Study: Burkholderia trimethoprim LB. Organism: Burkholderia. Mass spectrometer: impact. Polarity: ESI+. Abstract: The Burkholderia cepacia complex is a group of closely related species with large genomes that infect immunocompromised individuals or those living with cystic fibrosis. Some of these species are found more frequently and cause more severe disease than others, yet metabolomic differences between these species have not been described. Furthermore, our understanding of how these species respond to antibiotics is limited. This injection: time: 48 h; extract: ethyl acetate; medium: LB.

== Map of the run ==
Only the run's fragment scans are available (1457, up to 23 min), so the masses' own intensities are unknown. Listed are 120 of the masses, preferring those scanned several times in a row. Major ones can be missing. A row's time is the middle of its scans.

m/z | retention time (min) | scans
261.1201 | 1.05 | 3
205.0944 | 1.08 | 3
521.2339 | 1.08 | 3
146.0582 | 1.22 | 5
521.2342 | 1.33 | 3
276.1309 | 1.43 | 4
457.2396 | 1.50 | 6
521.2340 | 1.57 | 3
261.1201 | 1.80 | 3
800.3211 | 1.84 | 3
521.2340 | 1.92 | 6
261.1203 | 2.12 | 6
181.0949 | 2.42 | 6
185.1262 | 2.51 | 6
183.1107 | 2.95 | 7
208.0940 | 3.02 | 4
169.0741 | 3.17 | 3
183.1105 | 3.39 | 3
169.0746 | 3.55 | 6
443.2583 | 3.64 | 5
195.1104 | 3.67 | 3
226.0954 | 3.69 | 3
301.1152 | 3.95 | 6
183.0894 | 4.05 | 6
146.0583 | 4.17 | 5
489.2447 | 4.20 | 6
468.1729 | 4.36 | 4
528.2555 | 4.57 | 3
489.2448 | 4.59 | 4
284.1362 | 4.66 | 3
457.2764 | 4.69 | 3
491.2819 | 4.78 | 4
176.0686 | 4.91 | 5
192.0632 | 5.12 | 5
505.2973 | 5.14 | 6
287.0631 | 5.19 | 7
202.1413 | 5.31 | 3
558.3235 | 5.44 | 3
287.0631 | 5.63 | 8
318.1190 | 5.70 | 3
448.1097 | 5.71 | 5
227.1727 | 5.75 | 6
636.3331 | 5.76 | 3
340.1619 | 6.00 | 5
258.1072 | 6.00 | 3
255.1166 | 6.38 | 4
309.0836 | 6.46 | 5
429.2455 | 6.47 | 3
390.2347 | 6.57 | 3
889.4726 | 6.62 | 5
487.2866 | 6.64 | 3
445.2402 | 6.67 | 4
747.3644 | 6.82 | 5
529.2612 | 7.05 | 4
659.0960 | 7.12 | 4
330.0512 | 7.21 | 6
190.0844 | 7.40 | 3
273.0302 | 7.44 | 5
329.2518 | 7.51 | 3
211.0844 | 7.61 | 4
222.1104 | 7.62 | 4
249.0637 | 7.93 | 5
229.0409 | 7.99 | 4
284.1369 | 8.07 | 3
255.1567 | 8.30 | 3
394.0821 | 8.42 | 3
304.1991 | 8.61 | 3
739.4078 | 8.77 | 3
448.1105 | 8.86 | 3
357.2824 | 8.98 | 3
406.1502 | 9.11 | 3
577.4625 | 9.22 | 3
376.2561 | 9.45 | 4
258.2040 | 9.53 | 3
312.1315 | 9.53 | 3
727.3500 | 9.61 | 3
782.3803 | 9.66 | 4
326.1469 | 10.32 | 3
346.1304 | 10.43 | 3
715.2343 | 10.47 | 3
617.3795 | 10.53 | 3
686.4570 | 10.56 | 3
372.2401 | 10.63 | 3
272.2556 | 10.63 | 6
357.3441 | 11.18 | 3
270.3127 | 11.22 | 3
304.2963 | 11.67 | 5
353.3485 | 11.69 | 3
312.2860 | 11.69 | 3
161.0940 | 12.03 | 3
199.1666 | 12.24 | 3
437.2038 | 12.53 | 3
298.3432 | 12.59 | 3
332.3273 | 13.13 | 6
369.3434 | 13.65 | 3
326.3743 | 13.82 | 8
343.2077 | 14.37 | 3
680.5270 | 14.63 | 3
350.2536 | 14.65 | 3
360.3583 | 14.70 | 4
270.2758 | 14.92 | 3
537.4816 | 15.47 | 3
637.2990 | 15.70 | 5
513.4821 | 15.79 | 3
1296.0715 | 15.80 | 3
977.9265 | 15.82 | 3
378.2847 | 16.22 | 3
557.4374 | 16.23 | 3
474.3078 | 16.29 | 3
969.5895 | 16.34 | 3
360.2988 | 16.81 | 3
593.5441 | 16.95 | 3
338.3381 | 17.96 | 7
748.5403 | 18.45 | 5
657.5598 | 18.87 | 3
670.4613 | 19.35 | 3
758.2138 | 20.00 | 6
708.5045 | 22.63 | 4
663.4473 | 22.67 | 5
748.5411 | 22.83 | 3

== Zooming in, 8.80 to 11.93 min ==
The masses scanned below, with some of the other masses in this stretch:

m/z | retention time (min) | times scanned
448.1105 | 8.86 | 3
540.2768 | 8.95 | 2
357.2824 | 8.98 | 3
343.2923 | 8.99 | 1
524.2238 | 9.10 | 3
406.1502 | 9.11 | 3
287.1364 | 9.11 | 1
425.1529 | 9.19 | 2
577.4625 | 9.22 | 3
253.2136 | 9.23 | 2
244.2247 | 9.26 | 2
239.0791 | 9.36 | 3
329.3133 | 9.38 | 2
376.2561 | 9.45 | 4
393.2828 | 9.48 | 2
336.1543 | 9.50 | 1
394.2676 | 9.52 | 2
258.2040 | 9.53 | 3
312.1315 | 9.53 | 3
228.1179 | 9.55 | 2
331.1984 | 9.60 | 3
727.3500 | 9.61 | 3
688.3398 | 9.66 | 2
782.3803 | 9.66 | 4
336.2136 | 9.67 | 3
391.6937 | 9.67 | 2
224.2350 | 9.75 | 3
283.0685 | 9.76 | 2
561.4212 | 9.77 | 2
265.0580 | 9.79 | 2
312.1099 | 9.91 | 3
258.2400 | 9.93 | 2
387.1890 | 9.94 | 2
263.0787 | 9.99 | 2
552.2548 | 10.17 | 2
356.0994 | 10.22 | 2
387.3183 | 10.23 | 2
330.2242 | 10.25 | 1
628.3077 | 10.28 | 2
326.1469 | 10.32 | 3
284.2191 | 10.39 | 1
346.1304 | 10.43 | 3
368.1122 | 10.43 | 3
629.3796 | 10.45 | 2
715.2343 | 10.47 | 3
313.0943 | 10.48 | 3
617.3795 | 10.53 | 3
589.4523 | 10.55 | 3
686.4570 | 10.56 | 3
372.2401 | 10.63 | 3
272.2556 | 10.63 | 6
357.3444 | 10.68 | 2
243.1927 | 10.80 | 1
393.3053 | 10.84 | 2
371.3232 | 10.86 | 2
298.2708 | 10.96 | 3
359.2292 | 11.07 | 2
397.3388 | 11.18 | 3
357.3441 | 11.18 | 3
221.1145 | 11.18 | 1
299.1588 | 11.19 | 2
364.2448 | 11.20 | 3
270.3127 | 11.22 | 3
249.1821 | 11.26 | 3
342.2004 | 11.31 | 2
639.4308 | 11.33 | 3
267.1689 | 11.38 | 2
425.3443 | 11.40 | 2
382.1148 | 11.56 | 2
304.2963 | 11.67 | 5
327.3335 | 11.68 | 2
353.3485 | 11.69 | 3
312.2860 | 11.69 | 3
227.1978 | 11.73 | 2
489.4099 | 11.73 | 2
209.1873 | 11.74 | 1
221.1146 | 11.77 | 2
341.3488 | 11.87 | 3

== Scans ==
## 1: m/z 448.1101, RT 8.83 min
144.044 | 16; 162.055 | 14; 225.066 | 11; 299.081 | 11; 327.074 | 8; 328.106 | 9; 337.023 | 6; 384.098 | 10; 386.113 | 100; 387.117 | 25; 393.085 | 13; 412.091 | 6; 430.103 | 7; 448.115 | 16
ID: Tentative formulas, best first: C23H18N3O7+ 0.68. The first would be C23H17N3O7 as [M+H]+. Under C23H18N3O7+: assigned product ions: 430.103 C23H16N3O6+, 412.091 C23H14N3O5+, 386.113 C22H16N3O4+, 384.098 C22H14N3O4+, 328.106 C20H14N3O2+, 299.081 C19H11N2O2+, 225.066 C13H9N2O2+, 162.055 C9H8NO2+, 144.044 C9H6NO+.

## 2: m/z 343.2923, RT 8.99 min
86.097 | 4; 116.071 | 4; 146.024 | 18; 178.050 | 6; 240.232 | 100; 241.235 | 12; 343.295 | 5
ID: Composition C19H39N2O3+; not identified further.
Peak assignments:
- m/z 343.295 C19H39N2O3+ precursor
- m/z 240.232 C15H30NO+
- m/z 116.071 C5H10NO2+

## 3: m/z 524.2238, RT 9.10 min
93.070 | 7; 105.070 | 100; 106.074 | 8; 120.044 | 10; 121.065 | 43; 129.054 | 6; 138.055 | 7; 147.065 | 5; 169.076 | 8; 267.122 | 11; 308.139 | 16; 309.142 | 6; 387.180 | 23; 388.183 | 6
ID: Small ions: 138.055 C7H8NO2+, 121.065 C8H9O+, 105.070 C8H9+, 93.070 C7H9+.

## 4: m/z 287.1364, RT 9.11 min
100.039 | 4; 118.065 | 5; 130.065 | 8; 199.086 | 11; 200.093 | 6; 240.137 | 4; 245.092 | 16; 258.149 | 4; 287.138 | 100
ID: Best ion formula, uncertain: C16H19N2O3+.
Peak assignments:
- m/z 287.138 C16H19N2O3+ precursor
- m/z 245.092 C13H13N2O3+
- m/z 200.093 C12H12N2O+•
- m/z 199.086 C12H11N2O+
- m/z 130.065 C9H8N+
- m/z 118.065 C8H8N+
- m/z 100.039 C4H6NO2+

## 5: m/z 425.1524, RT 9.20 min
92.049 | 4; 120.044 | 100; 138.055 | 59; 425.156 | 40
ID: Composition C22H26NaO7+; not identified further. Another ion of the same compound would help confirm this. Much of the strong signal is not assigned to this ion.

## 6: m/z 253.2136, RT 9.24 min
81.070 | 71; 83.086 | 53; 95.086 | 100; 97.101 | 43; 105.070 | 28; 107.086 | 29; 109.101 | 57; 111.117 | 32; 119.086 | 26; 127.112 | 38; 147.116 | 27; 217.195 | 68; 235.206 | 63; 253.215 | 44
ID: Composition C16H29O2+; not identified further.
Peak assignments:
- m/z 253.215 C16H29O2+ precursor
- m/z 235.206 C16H27O+
- m/z 217.195 C16H25+
- m/z 127.112 C8H15O+
- m/z 119.086 C9H11+
- m/z 111.117 C8H15+
- m/z 109.101 C8H13+
- m/z 107.086 C8H11+
- m/z 105.070 C8H9+
- m/z 97.101 C7H13+
- m/z 95.086 C7H11+
- m/z 83.086 C6H11+
- m/z 81.070 C6H9+

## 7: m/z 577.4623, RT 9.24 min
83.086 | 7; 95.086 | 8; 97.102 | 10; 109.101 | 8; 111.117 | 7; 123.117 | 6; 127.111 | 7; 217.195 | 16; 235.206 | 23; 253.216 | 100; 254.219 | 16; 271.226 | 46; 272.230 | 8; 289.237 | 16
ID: Composition C32H65O8+; not identified further.
Peak assignments:
- m/z 289.237 C16H33O4+
- m/z 271.226 C16H31O3+
- m/z 253.216 C16H29O2+
- m/z 235.206 C16H27O+
- m/z 217.195 C16H25+
- m/z 127.111 C8H15O+
- m/z 123.117 C9H15+
- m/z 111.117 C8H15+
- m/z 109.101 C8H13+
- m/z 97.102 C7H13+
- m/z 95.086 C7H11+
- m/z 83.086 C6H11+

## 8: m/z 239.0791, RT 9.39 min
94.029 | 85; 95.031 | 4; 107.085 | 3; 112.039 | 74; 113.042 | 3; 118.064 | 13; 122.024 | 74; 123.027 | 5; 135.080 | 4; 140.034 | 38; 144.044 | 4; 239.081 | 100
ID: Likely formula C14H10N2O2 ([M+H]+, ion C14H11N2O2+).
Peak assignments:
- m/z 239.081 C14H11N2O2+ precursor
- m/z 144.044 C9H6NO+
- m/z 122.024 C6H4NO2+
- m/z 118.064 C8H8N+
- m/z 112.039 C5H6NO2+
- m/z 94.029 C5H4NO+
Ranked candidates for C14H10N2O2 [M+H]+:
- 6-(1H-indole-3-carbonyl)-1H-pyridin-2-one, O=C(c1cccc(=O)[nH]1)c1c[nH]c2ccccc12 (17%)
- N-(3-ethynylphenyl)-3-hydroxypyridine-2-carboxamide, C#Cc1cccc(NC(=O)c2ncccc2O)c1 (6%)
- not listed (77%)

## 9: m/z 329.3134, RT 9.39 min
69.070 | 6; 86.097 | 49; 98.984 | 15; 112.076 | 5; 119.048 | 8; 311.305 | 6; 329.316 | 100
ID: Likely formula C19H40N2O2 ([M+H]+, ion C19H41N2O2+).
Peak assignments:
- m/z 329.316 C19H41N2O2+ precursor
- m/z 311.305 C19H39N2O+
- m/z 112.076 C6H10NO+
- m/z 86.097 C5H12N+
- m/z 69.070 C5H9+

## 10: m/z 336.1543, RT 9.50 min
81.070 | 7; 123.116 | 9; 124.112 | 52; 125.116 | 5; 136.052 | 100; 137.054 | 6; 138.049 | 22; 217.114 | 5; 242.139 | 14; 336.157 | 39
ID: Composition C19H23NNaO3+; not identified further. Another ion of the same compound would help confirm this.
Peak assignments:
- m/z 336.157 C19H23NNaO3+ precursor
- m/z 136.052 C8H8O2+•
- m/z 124.112 C8H14N+
- m/z 123.116 C9H15+
- m/z 81.070 C6H9+

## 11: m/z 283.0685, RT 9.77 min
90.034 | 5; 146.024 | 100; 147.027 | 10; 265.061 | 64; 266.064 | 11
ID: Likely formula C15H10N2O4 ([M+H]+, ion C15H11N2O4+). Likely class: Diazanaphthalenes.
Peak assignments:
- m/z 265.061 C15H9N2O3+
- m/z 90.034 C6H4N+
Ranked candidates for C15H10N2O4 [M+H]+:
- 2-(2,4-dioxo-1H-quinazolin-3-yl)benzoic acid, O=C(O)c1ccccc1-n1c(=O)[nH]c2ccccc2c1=O (48%)
- not listed (52%)

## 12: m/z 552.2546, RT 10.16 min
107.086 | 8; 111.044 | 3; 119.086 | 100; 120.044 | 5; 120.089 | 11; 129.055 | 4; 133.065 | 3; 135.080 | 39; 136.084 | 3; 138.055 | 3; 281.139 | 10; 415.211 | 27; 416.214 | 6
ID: Small ions: 119.086 C9H11+, 107.086 C8H11+.

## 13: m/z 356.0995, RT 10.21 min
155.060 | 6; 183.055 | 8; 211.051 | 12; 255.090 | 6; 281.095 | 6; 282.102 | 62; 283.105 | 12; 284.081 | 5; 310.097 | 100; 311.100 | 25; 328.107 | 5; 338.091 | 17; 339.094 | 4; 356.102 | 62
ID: Likely formula C21H13N3O3 ([M+H]+, ion C21H14N3O3+).
Peak assignments:
- m/z 356.102 C21H14N3O3+ precursor
- m/z 338.091 C21H12N3O2+
- m/z 328.107 C20H14N3O2+
- m/z 310.097 C20H12N3O+
- m/z 284.081 C18H10N3O+
- m/z 282.102 C19H12N3+
- m/z 211.051 C12H7N2O2+
- m/z 183.055 C11H7N2O+
- m/z 155.060 C10H7N2+
Ranked candidates for C21H13N3O3 [M+H]+:
- Pityriacitrin B, O=C(O)c1cc2c([nH]c3ccccc32)c(C(=O)c2c[nH]c3ccccc23)n1 (43%)
- O=C(O)c1cc2c([nH]c3ccccc32)c(=O)c(-c2c[nH]c3ccccc23)n1 (10%)
- not listed (47%)

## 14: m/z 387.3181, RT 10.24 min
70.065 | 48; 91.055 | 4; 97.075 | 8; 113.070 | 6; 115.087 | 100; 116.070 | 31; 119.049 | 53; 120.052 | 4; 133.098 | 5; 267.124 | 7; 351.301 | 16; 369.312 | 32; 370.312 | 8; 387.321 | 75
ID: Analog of FA 16:1 amide of ornithine; mass difference +18.0106, +H2O. 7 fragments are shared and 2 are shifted. Ion formula C21H43N2O4+. Treat the relationship as a lead only.
Peak assignments:
- m/z 387.321 C21H43N2O4+ precursor
- m/z 369.312 C21H41N2O3+
- m/z 351.301 C21H39N2O2+
- m/z 133.098 C5H13N2O2+
- m/z 116.070 C5H10NO2+
- m/z 115.087 C5H11N2O+
- m/z 97.075 C5H9N2+
- m/z 91.055 C7H7+
- m/z 70.065 C4H8N+

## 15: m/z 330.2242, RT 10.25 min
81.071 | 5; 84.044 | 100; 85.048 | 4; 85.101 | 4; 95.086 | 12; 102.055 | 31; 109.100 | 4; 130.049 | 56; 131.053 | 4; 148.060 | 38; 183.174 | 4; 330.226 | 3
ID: [M+H]+, C17H31NO5, CCCCCCCCCCCC(=O)NC(CCC(=O)O)C(=O)O, glutamate dodecanoic acid [level 2] Chain isomers are possible.
Peak assignments:
- m/z 330.226 C17H32NO5+ precursor
- m/z 148.060 C5H10NO4+
- m/z 130.049 C5H8NO3+
- m/z 109.100 C8H13+
- m/z 102.055 C4H8NO2+
- m/z 95.086 C7H11+
- m/z 84.044 C4H6NO+

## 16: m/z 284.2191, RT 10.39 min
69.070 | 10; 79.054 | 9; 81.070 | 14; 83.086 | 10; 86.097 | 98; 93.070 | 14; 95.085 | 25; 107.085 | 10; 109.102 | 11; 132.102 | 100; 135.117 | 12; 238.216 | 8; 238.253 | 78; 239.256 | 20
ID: Likely formula C16H29NO3 ([M+H]+, ion C16H30NO3+). Likely class: Carboxylic acids and derivatives.
Peak assignments:
- m/z 238.216 C15H28NO+
- m/z 135.117 C10H15+
- m/z 132.102 C6H14NO2+
- m/z 109.102 C8H13+
- m/z 107.085 C8H11+
- m/z 95.085 C7H11+
- m/z 93.070 C7H9+
- m/z 86.097 C5H12N+
- m/z 83.086 C6H11+
- m/z 81.070 C6H9+
- m/z 79.054 C6H7+
- m/z 69.070 C5H9+

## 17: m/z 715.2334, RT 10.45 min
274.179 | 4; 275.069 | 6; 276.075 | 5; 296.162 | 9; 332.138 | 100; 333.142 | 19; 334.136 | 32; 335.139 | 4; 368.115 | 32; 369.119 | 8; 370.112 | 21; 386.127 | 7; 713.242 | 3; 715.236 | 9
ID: Tentative formulas, best first: C27H43N2O20+ 0.36.

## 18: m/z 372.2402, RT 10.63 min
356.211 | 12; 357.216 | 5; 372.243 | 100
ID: Composition C25H30N3+; not identified further.
Peak assignments:
- m/z 372.243 C25H30N3+ precursor
- m/z 356.211 C24H26N3+

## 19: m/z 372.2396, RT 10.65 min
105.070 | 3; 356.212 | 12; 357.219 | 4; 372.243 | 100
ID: Composition C25H30N3+; not identified further.
Peak assignments:
- m/z 372.243 C25H30N3+ precursor
- m/z 357.219 C24H27N3+•
- m/z 356.212 C24H26N3+
- m/z 105.070 C8H9+

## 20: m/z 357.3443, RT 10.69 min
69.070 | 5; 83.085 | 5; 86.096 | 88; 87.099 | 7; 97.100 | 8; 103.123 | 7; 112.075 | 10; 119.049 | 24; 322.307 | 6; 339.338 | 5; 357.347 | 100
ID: Likely formula C21H44N2O2 ([M+H]+, ion C21H45N2O2+). Likely class: Fatty Acyls.
Peak assignments:
- m/z 357.347 C21H45N2O2+ precursor
- m/z 339.338 C21H43N2O+
- m/z 112.075 C6H10NO+
- m/z 103.123 C5H15N2+
- m/z 97.100 C7H13+
- m/z 86.096 C5H12N+
- m/z 83.085 C6H11+
- m/z 69.070 C5H9+
Ranked candidates for C21H44N2O2 [M+H]+:
- CCCCCCCCCCCCCC(O)CC(=O)NCCCCCN (in silico) (22%)
- not listed (78%)

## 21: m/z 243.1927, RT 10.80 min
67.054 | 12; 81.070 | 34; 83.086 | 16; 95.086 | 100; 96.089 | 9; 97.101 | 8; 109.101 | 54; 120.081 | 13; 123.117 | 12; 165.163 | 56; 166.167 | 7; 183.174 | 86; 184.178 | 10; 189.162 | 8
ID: Best formula C14H26O3 as [M+H]+; not identified further.
Peak assignments:
- m/z 183.174 C12H23O+
- m/z 165.163 C12H21+
- m/z 123.117 C9H15+
- m/z 109.101 C8H13+
- m/z 97.101 C7H13+
- m/z 95.086 C7H11+
- m/z 83.086 C6H11+
- m/z 81.070 C6H9+
- m/z 67.054 C5H7+

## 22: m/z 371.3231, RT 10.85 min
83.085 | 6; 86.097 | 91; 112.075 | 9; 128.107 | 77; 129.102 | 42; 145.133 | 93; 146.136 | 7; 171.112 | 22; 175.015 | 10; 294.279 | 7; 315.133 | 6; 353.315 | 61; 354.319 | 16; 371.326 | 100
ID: Composition C21H43N2O3+; not identified further.
Peak assignments:
- m/z 371.326 C21H43N2O3+ precursor
- m/z 353.315 C21H41N2O2+
- m/z 294.279 C19H36NO+
- m/z 171.112 C8H15N2O2+
- m/z 145.133 C7H17N2O+
- m/z 129.102 C6H13N2O+
- m/z 128.107 C7H14NO+
- m/z 112.075 C6H10NO+
- m/z 86.097 C5H12N+
- m/z 83.085 C6H11+

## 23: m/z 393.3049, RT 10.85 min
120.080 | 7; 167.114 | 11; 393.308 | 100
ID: Likely formula C21H42N2O3 ([M+Na]+, ion C21H42N2NaO3+). Another ion of the same compound would help confirm this.
Peak assignments:
- m/z 393.308 C21H42N2NaO3+ precursor
- m/z 167.114 C7H16N2NaO+
- m/z 120.080 C8H10N+

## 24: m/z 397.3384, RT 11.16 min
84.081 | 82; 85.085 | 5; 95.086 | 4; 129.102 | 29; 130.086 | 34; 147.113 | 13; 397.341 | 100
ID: Probably FA 17:1 amide of lysine, C23H44N2O3, as [M+H]+.
Peak assignments:
- m/z 397.341 C23H45N2O3+ precursor
- m/z 147.113 C6H15N2O2+
- m/z 130.086 C6H12NO2+
- m/z 129.102 C6H13N2O+
- m/z 95.086 C7H11+
- m/z 84.081 C5H10N+

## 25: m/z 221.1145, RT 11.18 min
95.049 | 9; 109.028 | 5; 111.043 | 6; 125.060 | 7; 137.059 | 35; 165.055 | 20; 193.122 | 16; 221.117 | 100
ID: Likely formula C13H16O3 ([M+H]+, ion C13H17O3+).
Peak assignments:
- m/z 221.117 C13H17O3+ precursor
- m/z 193.122 C12H17O2+
- m/z 165.055 C9H9O3+
- m/z 137.059 C8H9O2+
- m/z 125.060 C7H9O2+
- m/z 111.043 C6H7O2+
- m/z 109.028 C6H5O2+
- m/z 95.049 C6H7O+
Ranked candidates for C13H16O3 [M+H]+:
- 8-methoxy-2,2-dimethyl-3,4-dihydrochromene-6-carbaldehyde, COc1cc(C=O)cc2c1OC(C)(C)CC2 (20%)
- 7-methoxy-2,2-dimethyl-3,4-dihydrochromene-6-carbaldehyde, COc1cc2c(cc1C=O)CCC(C)(C)O2 (4%)
- 2-hydroxy-4-methoxy-5-(2-methylbut-3-en-2-yl)benzaldehyde, C=CC(C)(C)c1cc(C=O)c(O)cc1OC (3%)
- not listed (73%)

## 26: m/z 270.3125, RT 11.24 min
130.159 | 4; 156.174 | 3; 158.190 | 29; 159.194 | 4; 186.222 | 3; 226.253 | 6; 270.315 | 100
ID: Composition C18H40N+; not identified further.
Peak assignments:
- m/z 270.315 C18H40N+ precursor
- m/z 226.253 C15H32N+
- m/z 186.222 C12H28N+
- m/z 158.190 C10H24N+
- m/z 156.174 C10H22N+
- m/z 130.159 C8H20N+

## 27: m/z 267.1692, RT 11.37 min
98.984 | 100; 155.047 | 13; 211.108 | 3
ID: Best structure, with high confidence: Tributyl phosphate, CCCCOP(=O)(OCCCC)OCCCC (C12H27O4P, [M+H]+). Likely class: Organic phosphoric acids and derivatives.
Peak assignments:
- m/z 155.047 C4H12O4P+
- m/z 98.984 H4O4P+
Ranked candidates for C12H27O4P [M+H]+:
- Tributyl phosphate, CCCCOP(=O)(OCCCC)OCCCC (92%)
- not listed (8%)

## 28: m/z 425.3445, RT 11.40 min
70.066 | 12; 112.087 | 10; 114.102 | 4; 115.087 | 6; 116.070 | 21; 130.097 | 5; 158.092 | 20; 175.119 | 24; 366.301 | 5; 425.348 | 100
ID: Likely formula C23H44N4O3 ([M+H]+, ion C23H45N4O3+). Likely class: Carboxylic acids and derivatives.
Peak assignments:
- m/z 425.348 C23H45N4O3+ precursor
- m/z 366.301 C22H40NO3+
- m/z 175.119 C6H15N4O2+
- m/z 158.092 C6H12N3O2+
- m/z 130.097 C5H12N3O+
- m/z 116.070 C5H10NO2+
- m/z 115.087 C5H11N2O+
- m/z 114.102 C5H12N3+
- m/z 112.087 C5H10N3+
- m/z 70.066 C4H8N+

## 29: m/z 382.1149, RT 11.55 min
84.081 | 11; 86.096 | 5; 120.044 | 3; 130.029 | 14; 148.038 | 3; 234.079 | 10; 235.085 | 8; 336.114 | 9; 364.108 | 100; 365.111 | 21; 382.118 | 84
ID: Likely formula C23H15N3O3 ([M+H]+, ion C23H16N3O3+).
Peak assignments:
- m/z 382.118 C23H16N3O3+ precursor
- m/z 364.108 C23H14N3O2+
- m/z 336.114 C22H14N3O+
- m/z 235.085 C15H11N2O+

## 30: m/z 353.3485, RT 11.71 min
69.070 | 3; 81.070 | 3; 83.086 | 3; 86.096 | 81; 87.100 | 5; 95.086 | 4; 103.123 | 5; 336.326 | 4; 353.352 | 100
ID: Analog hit: FA 17:1 amide of putrescine | [M+H]+ | delta +14.0157 | +CH2. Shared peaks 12, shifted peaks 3. Ion C22H45N2O+, neutral C22H44N2O. Suggests one more CH2 (methylated form or homolog). Treat the relationship as a lead only.
Peak assignments:
- m/z 353.352 C22H45N2O+ precursor
- m/z 336.326 C22H42NO+
- m/z 103.123 C5H15N2+
- m/z 95.086 C7H11+
- m/z 86.096 C5H12N+
- m/z 83.086 C6H11+
- m/z 81.070 C6H9+
- m/z 69.070 C5H9+

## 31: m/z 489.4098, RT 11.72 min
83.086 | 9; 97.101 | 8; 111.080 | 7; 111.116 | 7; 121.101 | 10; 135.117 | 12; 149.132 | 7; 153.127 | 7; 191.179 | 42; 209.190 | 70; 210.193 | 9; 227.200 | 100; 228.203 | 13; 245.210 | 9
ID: Composition C28H57O6+; not identified further. Likely class: Fatty Acyls.
Peak assignments:
- m/z 245.210 C14H29O3+
- m/z 227.200 C14H27O2+
- m/z 209.190 C14H25O+
- m/z 191.179 C14H23+
- m/z 153.127 C10H17O+
- m/z 149.132 C11H17+
- m/z 135.117 C10H15+
- m/z 121.101 C9H13+
- m/z 111.116 C8H15+
- m/z 111.080 C7H11O+
- m/z 97.101 C7H13+
- m/z 83.086 C6H11+

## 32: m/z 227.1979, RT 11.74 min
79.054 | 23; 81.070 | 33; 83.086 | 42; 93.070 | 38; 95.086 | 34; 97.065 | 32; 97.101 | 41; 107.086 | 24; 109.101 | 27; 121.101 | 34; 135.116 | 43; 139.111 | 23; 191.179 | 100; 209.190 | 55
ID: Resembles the [M+H-H2O]+ spectrum of 3-hydroxylauric acid (CCCCCCCCCC(O)CC(=O)O, m/z 199.1693); the precursor differs by +C2H4. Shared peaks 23, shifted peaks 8. That gives C14H27O2+. Reads as C2H4 more (chain two carbons longer, or two methyls). The scaffold is a hypothesis.
Peak assignments:
- m/z 209.190 C14H25O+
- m/z 191.179 C14H23+
- m/z 139.111 C9H15O+
- m/z 121.101 C9H13+
- m/z 109.101 C8H13+
- m/z 107.086 C8H11+
- m/z 97.101 C7H13+
- m/z 97.065 C6H9O+
- m/z 95.086 C7H11+
- m/z 93.070 C7H9+
- m/z 83.086 C6H11+
- m/z 81.070 C6H9+
- m/z 79.054 C6H7+

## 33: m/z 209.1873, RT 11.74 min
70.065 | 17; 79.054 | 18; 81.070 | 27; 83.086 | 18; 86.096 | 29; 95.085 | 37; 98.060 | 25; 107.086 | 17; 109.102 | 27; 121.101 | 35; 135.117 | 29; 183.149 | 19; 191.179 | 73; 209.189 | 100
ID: Neutral losses: H2O to 191.179. Small ions: 135.117 C10H15+.

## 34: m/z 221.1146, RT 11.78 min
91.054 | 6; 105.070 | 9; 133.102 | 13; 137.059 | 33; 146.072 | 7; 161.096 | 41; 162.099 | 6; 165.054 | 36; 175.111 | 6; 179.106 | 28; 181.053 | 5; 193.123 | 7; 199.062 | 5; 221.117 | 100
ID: Likely formula C13H16O3 ([M+H]+, ion C13H17O3+).
Peak assignments:
- m/z 221.117 C13H17O3+ precursor
- m/z 179.106 C11H15O2+
- m/z 175.111 C12H15O+
- m/z 165.054 C9H9O3+
- m/z 161.096 C11H13O+
- m/z 146.072 C10H10O+•
- m/z 137.059 C8H9O2+
- m/z 133.102 C10H13+
- m/z 105.070 C8H9+
- m/z 91.054 C7H7+
Ranked candidates for C13H16O3 [M+H]+:
- CC(=O)C=CC12OC1(C)C=CC(=O)C2(C)C (29%)
- 7-tert-butyl-1-oxaspiro[4.5]deca-6,9-diene-2,8-dione, CC(C)(C)C1=CC2(C=CC1=O)CCC(=O)O2 (5%)
- not listed (66%)

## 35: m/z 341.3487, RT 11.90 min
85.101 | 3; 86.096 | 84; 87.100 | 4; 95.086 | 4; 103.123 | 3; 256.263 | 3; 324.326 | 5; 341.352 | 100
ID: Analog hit: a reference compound | CCCCCCCCCC(=O)NCCCCCN | [M+H]+ | delta +84.0939 | +C6H12. 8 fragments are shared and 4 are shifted. Ion C21H45N2O+, neutral C21H44N2O. Reads as C6H12 more (longer chain).
Peak assignments:
- m/z 341.352 C21H45N2O+ precursor
- m/z 324.326 C21H42NO+
- m/z 256.263 C16H34NO+
- m/z 103.123 C5H15N2+
- m/z 95.086 C7H11+
- m/z 86.096 C5H12N+
- m/z 85.101 C6H13+

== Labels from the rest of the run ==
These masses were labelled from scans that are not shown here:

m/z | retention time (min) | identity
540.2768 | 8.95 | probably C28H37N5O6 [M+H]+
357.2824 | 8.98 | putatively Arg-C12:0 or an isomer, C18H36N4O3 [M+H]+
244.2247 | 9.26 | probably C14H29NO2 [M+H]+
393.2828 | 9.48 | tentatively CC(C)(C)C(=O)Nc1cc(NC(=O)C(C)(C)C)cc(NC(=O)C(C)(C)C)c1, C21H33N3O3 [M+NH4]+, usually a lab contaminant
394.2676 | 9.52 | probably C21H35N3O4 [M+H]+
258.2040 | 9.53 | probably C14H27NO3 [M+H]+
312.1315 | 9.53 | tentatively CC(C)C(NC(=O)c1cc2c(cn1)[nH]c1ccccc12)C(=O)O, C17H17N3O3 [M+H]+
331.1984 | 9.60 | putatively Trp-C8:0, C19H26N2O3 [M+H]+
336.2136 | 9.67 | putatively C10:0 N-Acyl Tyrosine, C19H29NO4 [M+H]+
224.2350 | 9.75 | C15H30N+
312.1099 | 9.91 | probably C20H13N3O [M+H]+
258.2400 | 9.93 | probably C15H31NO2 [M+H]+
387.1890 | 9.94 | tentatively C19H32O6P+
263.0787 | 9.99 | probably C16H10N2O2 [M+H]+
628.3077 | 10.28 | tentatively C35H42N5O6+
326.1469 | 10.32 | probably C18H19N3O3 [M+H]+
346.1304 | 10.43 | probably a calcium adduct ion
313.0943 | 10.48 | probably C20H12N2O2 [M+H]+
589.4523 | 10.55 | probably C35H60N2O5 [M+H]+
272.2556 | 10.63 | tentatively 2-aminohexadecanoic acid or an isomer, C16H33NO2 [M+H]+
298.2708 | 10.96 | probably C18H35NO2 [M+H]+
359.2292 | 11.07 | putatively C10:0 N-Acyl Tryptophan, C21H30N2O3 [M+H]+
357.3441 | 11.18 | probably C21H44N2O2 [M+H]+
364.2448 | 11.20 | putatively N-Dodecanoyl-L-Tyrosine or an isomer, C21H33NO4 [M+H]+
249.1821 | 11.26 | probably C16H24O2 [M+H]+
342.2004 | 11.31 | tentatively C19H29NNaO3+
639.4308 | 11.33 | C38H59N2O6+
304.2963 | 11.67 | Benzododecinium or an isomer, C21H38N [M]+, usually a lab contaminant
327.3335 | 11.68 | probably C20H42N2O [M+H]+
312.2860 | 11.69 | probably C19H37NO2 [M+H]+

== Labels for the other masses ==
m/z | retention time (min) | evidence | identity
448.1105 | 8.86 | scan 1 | not assigned
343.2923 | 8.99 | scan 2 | C19H39N2O3+
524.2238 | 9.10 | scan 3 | not assigned
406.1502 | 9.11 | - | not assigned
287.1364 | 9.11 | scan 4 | tentatively C16H19N2O3+
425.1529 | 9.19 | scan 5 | probably C22H26NaO7+ (the spectrum may be mixed)
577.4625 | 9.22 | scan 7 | C32H65O8+
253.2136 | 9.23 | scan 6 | C16H29O2+
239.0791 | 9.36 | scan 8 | probably C14H10N2O2 [M+H]+
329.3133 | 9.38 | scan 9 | probably C19H40N2O2 [M+H]+
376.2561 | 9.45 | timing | probably [M+H]+ of the molecule that gives 393.2828 (C21H33N3O3), usually a lab contaminant
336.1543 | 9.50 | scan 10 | probably C19H23NNaO3+
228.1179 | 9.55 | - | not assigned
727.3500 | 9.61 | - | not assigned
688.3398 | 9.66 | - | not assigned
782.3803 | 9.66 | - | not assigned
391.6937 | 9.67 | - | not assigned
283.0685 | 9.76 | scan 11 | probably C15H10N2O4 [M+H]+
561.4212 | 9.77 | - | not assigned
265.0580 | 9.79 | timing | probably [M+H-H2O]+ of the molecule that gives 283.0685 (C15H10N2O4)
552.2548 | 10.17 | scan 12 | not assigned
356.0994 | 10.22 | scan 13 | probably C21H13N3O3 [M+H]+
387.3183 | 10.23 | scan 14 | C21H43N2O4+
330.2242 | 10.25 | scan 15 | putatively glutamate dodecanoic acid or an isomer, C17H31NO5 [M+H]+
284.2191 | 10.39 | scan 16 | probably C16H29NO3 [M+H]+
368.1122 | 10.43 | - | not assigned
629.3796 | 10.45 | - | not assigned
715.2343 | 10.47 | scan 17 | not assigned
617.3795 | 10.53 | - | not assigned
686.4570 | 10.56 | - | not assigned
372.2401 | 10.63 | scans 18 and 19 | C25H30N3+
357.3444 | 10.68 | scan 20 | probably C21H44N2O2 [M+H]+
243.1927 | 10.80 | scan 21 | probably C14H26O3 [M+H]+
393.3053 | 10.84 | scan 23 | probably C21H42N2O3 [M+Na]+
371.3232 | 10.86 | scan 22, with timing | probably [M+H]+ of the molecule that gives 393.3053 (C21H42N2O3)
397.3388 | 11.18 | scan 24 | likely FA 17:1 amide of lysine, C23H44N2O3 [M+H]+
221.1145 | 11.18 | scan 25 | probably C13H16O3 [M+H]+
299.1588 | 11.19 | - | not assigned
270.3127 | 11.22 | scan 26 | C18H40N+
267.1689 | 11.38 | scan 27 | Tributyl phosphate, C12H27O4P [M+H]+, usually a lab contaminant
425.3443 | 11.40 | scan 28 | probably C23H44N4O3 [M+H]+
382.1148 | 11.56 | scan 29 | probably C23H15N3O3 [M+H]+
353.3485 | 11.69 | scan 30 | probably C22H44N2O [M+H]+
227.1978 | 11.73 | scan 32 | C14H27O2+
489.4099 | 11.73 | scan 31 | C28H57O6+
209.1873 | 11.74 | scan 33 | not assigned
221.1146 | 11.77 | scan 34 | probably C13H16O3 [M+H]+
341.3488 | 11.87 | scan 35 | probably C21H44N2O [M+H]+

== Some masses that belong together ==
- At 9.48 min, 2 masses probably come from one molecule, tentatively CC(C)(C)C(=O)Nc1cc(NC(=O)C(C)(C)C)cc(NC(=O)C(C)(C)C)c1 (C21H33N3O3), usually a lab contaminant: 393.2828 [M+NH4]+ and 376.2561 [M+H]+.
- At 9.76 min, 2 masses probably come from one molecule, C15H10N2O4: 283.0685 [M+H]+ and 265.0580 [M+H-H2O]+.
- At 10.84 min, 2 masses probably come from one molecule, C21H42N2O3: 393.3053 [M+Na]+ and 371.3232 [M+H]+.